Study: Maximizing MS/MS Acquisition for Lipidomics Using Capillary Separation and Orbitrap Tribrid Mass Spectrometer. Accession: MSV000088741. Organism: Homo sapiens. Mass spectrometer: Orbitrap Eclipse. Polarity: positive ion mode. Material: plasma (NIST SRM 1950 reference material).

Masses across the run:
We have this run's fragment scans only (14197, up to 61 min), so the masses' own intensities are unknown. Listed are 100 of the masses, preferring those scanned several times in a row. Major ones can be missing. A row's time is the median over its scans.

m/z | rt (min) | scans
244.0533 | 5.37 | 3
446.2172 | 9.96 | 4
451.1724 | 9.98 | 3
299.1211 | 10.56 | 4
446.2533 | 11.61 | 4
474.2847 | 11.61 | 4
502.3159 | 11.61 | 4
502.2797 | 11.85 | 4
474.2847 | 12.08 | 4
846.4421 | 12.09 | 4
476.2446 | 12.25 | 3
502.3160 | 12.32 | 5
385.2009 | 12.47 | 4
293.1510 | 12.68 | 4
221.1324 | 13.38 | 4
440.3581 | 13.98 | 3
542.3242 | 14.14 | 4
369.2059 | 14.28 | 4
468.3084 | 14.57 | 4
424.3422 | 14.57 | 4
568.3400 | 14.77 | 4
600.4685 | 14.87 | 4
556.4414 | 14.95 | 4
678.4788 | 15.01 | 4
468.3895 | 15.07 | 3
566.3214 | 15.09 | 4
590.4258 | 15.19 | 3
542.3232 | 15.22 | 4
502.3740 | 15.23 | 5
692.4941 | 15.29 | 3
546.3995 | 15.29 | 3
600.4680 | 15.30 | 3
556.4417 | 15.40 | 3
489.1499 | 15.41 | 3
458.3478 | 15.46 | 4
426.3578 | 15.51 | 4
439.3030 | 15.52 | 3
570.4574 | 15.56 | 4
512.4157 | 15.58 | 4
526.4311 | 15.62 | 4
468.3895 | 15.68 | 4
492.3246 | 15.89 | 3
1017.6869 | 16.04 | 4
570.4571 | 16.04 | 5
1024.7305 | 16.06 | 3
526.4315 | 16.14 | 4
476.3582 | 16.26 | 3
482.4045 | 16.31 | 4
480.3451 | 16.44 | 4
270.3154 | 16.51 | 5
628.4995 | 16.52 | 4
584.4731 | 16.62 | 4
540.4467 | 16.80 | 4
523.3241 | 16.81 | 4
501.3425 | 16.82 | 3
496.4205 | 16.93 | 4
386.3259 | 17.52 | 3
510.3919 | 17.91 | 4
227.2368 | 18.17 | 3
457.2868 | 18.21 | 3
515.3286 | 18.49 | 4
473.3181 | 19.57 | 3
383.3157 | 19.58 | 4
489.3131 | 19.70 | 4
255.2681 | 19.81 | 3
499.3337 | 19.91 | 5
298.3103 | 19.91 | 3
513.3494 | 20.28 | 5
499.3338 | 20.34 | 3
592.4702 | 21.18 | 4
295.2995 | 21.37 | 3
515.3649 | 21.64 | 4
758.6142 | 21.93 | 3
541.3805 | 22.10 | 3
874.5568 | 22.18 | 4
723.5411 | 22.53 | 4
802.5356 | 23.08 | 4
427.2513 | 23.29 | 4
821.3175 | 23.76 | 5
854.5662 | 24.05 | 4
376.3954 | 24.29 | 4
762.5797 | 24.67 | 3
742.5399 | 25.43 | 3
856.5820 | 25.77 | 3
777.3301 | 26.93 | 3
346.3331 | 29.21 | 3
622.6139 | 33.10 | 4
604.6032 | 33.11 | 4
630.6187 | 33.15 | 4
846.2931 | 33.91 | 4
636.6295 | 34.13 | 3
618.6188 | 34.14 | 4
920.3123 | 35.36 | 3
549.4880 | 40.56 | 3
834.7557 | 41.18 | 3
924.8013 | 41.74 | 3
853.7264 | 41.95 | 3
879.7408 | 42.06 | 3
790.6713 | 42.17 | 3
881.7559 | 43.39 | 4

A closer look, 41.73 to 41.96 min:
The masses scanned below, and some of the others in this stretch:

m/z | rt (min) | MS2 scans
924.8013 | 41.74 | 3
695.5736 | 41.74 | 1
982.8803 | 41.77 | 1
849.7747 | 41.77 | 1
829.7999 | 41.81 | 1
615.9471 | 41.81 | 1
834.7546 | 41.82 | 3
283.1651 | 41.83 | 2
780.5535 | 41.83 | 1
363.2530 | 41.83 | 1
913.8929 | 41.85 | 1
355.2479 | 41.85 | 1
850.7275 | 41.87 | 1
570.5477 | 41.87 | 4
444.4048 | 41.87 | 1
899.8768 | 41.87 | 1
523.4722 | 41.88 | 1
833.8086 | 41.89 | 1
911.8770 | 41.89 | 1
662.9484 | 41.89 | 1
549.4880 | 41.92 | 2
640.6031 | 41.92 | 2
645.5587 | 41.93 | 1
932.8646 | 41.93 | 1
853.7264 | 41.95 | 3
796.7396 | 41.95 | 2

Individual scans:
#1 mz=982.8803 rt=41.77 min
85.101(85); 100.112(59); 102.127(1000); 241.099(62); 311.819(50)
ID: Best ion formula, uncertain: C63H116NO6+. Class: Glycerolipids.
Assigned peaks: m/z 85.101 C6H13+

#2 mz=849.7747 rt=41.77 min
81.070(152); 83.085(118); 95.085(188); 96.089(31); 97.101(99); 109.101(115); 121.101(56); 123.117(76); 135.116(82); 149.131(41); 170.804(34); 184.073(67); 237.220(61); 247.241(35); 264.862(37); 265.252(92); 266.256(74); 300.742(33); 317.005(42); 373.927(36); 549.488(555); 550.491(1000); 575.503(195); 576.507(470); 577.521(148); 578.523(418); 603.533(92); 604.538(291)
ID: Small ions: 135.116 C10H15+, 123.117 C9H15+, 121.101 C9H13+, 109.101 C8H13+, 97.101 C7H13+, 95.085 C7H11+, 83.085 C6H11+, 81.070 C6H9+.

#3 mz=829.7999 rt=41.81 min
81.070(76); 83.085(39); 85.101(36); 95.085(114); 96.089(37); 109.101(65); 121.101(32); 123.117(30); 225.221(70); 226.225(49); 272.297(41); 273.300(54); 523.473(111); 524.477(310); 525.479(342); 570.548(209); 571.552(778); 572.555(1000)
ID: Small ions: 109.101 C8H13+, 95.085 C7H11+, 81.070 C6H9+.

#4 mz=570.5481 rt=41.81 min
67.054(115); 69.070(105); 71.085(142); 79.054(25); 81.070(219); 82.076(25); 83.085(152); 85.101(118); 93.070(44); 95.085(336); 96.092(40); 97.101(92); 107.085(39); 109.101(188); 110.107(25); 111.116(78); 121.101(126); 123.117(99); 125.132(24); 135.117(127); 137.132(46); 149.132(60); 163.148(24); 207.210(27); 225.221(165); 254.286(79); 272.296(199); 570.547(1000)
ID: Small ions: 163.148 C12H19+, 149.132 C11H17+, 137.132 C10H17+, 135.117 C10H15+, 125.132 C9H17+, 123.117 C9H15+, 121.101 C9H13+, 111.116 C8H15+, 109.101 C8H13+, 107.085 C8H11+, 97.101 C7H13+, 95.085 C7H11+, 93.070 C7H9+, 85.101 C6H13+, 83.085 C6H11+, 81.070 C6H9+, 79.054 C6H7+, 71.085 C5H11+, 69.070 C5H9+, 67.054 C5H7+.

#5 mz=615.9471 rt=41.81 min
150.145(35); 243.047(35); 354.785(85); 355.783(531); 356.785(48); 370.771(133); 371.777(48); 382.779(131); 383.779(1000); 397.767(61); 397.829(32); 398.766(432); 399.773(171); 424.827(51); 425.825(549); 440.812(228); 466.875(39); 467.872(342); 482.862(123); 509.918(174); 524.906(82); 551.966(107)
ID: Reads as inorganic or metal-containing ion.

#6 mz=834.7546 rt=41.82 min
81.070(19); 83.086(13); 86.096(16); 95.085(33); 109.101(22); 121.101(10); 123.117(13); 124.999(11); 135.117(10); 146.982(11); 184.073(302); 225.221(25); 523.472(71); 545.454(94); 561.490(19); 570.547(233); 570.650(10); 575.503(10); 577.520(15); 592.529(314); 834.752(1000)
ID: The ion is best explained as C52H100NO6+.
Assigned peaks: m/z 81.070 C6H9+; m/z 83.086 C6H11+; m/z 86.096 C5H12N+; m/z 95.085 C7H11+; m/z 109.101 C8H13+; m/z 123.117 C9H15+; m/z 225.221 C15H29O+; m/z 523.472 C33H63O4+; m/z 592.529 C37H70NO4+; m/z 834.752 precursor

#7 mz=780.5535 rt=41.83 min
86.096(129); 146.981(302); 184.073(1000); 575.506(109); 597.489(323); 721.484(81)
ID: Best ion formula, uncertain: C42H80NNaO8P+.
Assigned peaks: m/z 86.096 C5H12N+; m/z 146.981 C2H5NaO4P+; m/z 575.506 C40H65NO+•

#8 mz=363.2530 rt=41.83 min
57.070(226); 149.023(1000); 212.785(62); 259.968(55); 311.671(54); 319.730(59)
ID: Tentatively Diheptyl phthalate, CCCCCCCOC(=O)c1ccccc1C(=O)OCCCCCCC or a related isomer (C22H34O4, [M+H]+).
Chance of each structure for C22H34O4 [M+H]+: Diheptyl phthalate, CCCCCCCOC(=O)c1ccccc1C(=O)OCCCCCCC: 47%; Diisoheptyl phthalate, CC(C)CCCCOC(=O)c1ccccc1C(=O)OCCCCC(C)C: 14%; 2-tetradecoxycarbonylbenzoic acid, CCCCCCCCCCCCCCOC(=O)c1ccccc1C(=O)O: 4%; Hexyl octyl phthalate, CCCCCCCCOC(=O)c1ccccc1C(=O)OCCCCCC: 3%; 2-(12-methyltridecoxycarbonyl)benzoic acid, CC(C)CCCCCCCCCCCOC(=O)c1ccccc1C(=O)O: 3%; not listed: 29%
Assigned peaks: m/z 57.070 C4H9+; m/z 149.023 C8H5O3+

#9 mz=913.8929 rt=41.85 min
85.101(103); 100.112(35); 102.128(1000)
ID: Small ions: 102.128 C6H16N+, 85.101 C6H13+.

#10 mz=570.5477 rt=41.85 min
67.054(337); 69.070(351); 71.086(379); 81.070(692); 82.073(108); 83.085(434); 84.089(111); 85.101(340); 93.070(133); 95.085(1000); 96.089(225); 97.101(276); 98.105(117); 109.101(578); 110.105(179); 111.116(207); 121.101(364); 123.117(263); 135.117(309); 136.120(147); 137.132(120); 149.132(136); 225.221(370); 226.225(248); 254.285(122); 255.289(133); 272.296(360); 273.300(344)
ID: Tentative formulas, best first: C35H72NO4+, score 0.32. Small ions: 149.132 C11H17+, 137.132 C10H17+, 135.117 C10H15+, 123.117 C9H15+, 121.101 C9H13+, 111.116 C8H15+, 109.101 C8H13+, 97.101 C7H13+, 95.085 C7H11+, 93.070 C7H9+, 85.101 C6H13+, 83.085 C6H11+, 81.070 C6H9+, 71.086 C5H11+, 69.070 C5H9+, 67.054 C5H7+.

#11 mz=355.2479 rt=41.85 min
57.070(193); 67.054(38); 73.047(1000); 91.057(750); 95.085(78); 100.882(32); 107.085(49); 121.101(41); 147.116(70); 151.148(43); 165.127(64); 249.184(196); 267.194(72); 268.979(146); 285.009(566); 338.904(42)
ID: Reads as siloxane background ion.

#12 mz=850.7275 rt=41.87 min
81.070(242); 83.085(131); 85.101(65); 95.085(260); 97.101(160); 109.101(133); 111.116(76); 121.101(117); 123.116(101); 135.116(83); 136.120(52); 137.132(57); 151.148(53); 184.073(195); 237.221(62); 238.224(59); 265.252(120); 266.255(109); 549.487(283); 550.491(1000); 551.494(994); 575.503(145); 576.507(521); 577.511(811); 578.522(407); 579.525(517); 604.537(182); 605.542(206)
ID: Small ions: 151.148 C11H19+, 137.132 C10H17+, 135.116 C10H15+, 123.116 C9H15+, 121.101 C9H13+, 111.116 C8H15+, 109.101 C8H13+, 97.101 C7H13+, 95.085 C7H11+, 85.101 C6H13+, 83.085 C6H11+, 81.070 C6H9+.

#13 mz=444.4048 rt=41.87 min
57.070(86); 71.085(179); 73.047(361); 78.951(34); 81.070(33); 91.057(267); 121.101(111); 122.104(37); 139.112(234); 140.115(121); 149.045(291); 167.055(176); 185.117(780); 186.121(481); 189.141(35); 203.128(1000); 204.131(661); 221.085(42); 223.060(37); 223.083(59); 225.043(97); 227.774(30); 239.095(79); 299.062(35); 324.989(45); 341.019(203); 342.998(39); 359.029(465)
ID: Ion C26H54NO4+, likely [M+NH4]+ of C26H50O4; structure open. Much of the strong signal is not assigned to this ion.

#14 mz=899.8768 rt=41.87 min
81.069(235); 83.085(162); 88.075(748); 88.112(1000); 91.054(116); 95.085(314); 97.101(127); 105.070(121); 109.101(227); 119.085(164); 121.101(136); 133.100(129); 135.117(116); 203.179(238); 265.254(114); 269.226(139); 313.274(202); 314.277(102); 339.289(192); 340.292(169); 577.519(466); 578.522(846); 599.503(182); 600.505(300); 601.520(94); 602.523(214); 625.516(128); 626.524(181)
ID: Small ions: 135.117 C10H15+, 133.100 C10H13+, 121.101 C9H13+, 119.085 C9H11+, 109.101 C8H13+, 105.070 C8H9+, 97.101 C7H13+, 95.085 C7H11+, 91.054 C7H7+, 88.112 C5H14N+, 88.075 C4H10NO+, 83.085 C6H11+, 81.069 C6H9+.

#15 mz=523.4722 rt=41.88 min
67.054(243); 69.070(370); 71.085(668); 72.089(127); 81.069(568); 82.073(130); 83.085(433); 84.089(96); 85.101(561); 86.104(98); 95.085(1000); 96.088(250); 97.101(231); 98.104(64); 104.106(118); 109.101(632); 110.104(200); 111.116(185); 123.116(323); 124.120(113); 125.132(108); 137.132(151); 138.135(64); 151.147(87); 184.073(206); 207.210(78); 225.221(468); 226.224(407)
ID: Best ion formula, uncertain: C33H63O4+.
Assigned peaks: m/z 67.054 C5H7+; m/z 69.070 C5H9+; m/z 71.085 C5H11+; m/z 81.069 C6H9+; m/z 83.085 C6H11+; m/z 85.101 C6H13+; m/z 95.085 C7H11+; m/z 97.101 C7H13+; m/z 109.101 C8H13+; m/z 111.116 C8H15+; m/z 123.116 C9H15+; m/z 125.132 C9H17+; m/z 137.132 C10H17+; m/z 151.147 C11H19+; m/z 207.210 C15H27+; m/z 225.221 C15H29O+

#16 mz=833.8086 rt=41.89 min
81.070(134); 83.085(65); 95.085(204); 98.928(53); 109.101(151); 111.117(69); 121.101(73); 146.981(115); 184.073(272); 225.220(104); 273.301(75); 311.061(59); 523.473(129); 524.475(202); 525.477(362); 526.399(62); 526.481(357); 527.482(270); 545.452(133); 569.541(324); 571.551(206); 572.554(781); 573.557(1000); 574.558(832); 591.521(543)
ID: Small ions: 121.101 C9H13+, 111.117 C8H15+, 109.101 C8H13+, 95.085 C7H11+, 83.085 C6H11+, 81.070 C6H9+.

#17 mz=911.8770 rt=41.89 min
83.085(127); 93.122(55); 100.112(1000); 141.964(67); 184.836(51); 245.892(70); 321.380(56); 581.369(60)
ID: Small ions: 100.112 C6H14N+, 83.085 C6H11+.

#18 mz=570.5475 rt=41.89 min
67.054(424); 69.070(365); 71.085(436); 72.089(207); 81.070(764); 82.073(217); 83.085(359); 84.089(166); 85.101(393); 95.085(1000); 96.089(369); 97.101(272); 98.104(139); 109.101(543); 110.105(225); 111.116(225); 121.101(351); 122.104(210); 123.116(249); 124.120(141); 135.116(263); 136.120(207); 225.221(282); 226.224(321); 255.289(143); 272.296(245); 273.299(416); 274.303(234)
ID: Tentative formulas, best first: C35H72NO4+, score 0.13. Small ions: 135.116 C10H15+, 123.116 C9H15+, 121.101 C9H13+, 111.116 C8H15+, 109.101 C8H13+, 97.101 C7H13+, 95.085 C7H11+, 85.101 C6H13+, 83.085 C6H11+, 81.070 C6H9+, 71.085 C5H11+, 69.070 C5H9+, 67.054 C5H7+.

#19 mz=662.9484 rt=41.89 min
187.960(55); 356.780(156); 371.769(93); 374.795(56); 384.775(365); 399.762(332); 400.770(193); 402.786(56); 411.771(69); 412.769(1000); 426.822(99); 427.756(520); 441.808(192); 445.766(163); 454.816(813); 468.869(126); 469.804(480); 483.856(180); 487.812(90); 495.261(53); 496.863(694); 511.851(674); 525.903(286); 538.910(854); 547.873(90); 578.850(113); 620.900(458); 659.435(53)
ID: Reads as inorganic or metal-containing ion.

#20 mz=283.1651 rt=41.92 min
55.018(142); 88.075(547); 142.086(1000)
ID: Best ion formula, uncertain: C14H23N2O4+.
Assigned peaks: m/z 55.018 C3H3O+; m/z 88.075 C4H10NO+; m/z 142.086 C7H12NO2+

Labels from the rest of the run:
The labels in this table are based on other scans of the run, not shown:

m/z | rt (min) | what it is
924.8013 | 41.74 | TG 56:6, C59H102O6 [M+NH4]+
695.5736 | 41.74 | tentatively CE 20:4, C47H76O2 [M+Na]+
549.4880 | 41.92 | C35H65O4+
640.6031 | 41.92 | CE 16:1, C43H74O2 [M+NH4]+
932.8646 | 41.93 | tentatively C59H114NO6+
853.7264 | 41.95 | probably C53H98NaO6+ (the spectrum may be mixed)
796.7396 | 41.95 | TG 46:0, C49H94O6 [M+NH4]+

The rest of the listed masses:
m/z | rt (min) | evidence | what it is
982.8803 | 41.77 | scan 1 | tentatively C63H116NO6+
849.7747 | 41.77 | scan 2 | not assigned
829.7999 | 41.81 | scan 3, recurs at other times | not assigned (perhaps background, or a peak's tail)
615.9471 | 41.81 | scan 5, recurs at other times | probably an inorganic or metal-containing ion (perhaps background, or a peak's tail)
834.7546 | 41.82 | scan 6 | C52H100NO6+
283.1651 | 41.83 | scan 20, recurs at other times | tentatively C14H23N2O4+ (perhaps background, or a peak's tail)
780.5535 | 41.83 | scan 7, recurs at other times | tentatively C42H80NNaO8P+ (perhaps background, or a peak's tail)
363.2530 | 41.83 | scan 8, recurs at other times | tentatively Diheptyl phthalate or an isomer, C22H34O4 [M+H]+, usually a lab contaminant (perhaps background, or a peak's tail)
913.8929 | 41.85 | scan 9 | not assigned
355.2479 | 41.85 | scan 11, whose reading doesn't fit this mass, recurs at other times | not assigned (perhaps background, or a peak's tail)
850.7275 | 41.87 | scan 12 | not assigned
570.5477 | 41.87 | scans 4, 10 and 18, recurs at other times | not assigned (perhaps background, or a peak's tail)
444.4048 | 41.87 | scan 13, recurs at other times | probably C26H50O4 [M+NH4]+ (the spectrum may be mixed) (perhaps background, or a peak's tail)
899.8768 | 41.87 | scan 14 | not assigned
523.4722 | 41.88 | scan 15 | tentatively C33H63O4+
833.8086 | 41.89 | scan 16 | not assigned
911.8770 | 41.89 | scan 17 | not assigned
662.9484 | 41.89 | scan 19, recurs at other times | probably an inorganic or metal-containing ion (perhaps background, or a peak's tail)
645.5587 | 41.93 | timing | probably [M+Na]+ of the molecule that gives 640.6031 (CE 16:1)

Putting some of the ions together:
- At 41.92 min, 2 masses probably come from one molecule, CE 16:1 (C43H74O2): 640.6031 [M+NH4]+ and 645.5587 [M+Na]+.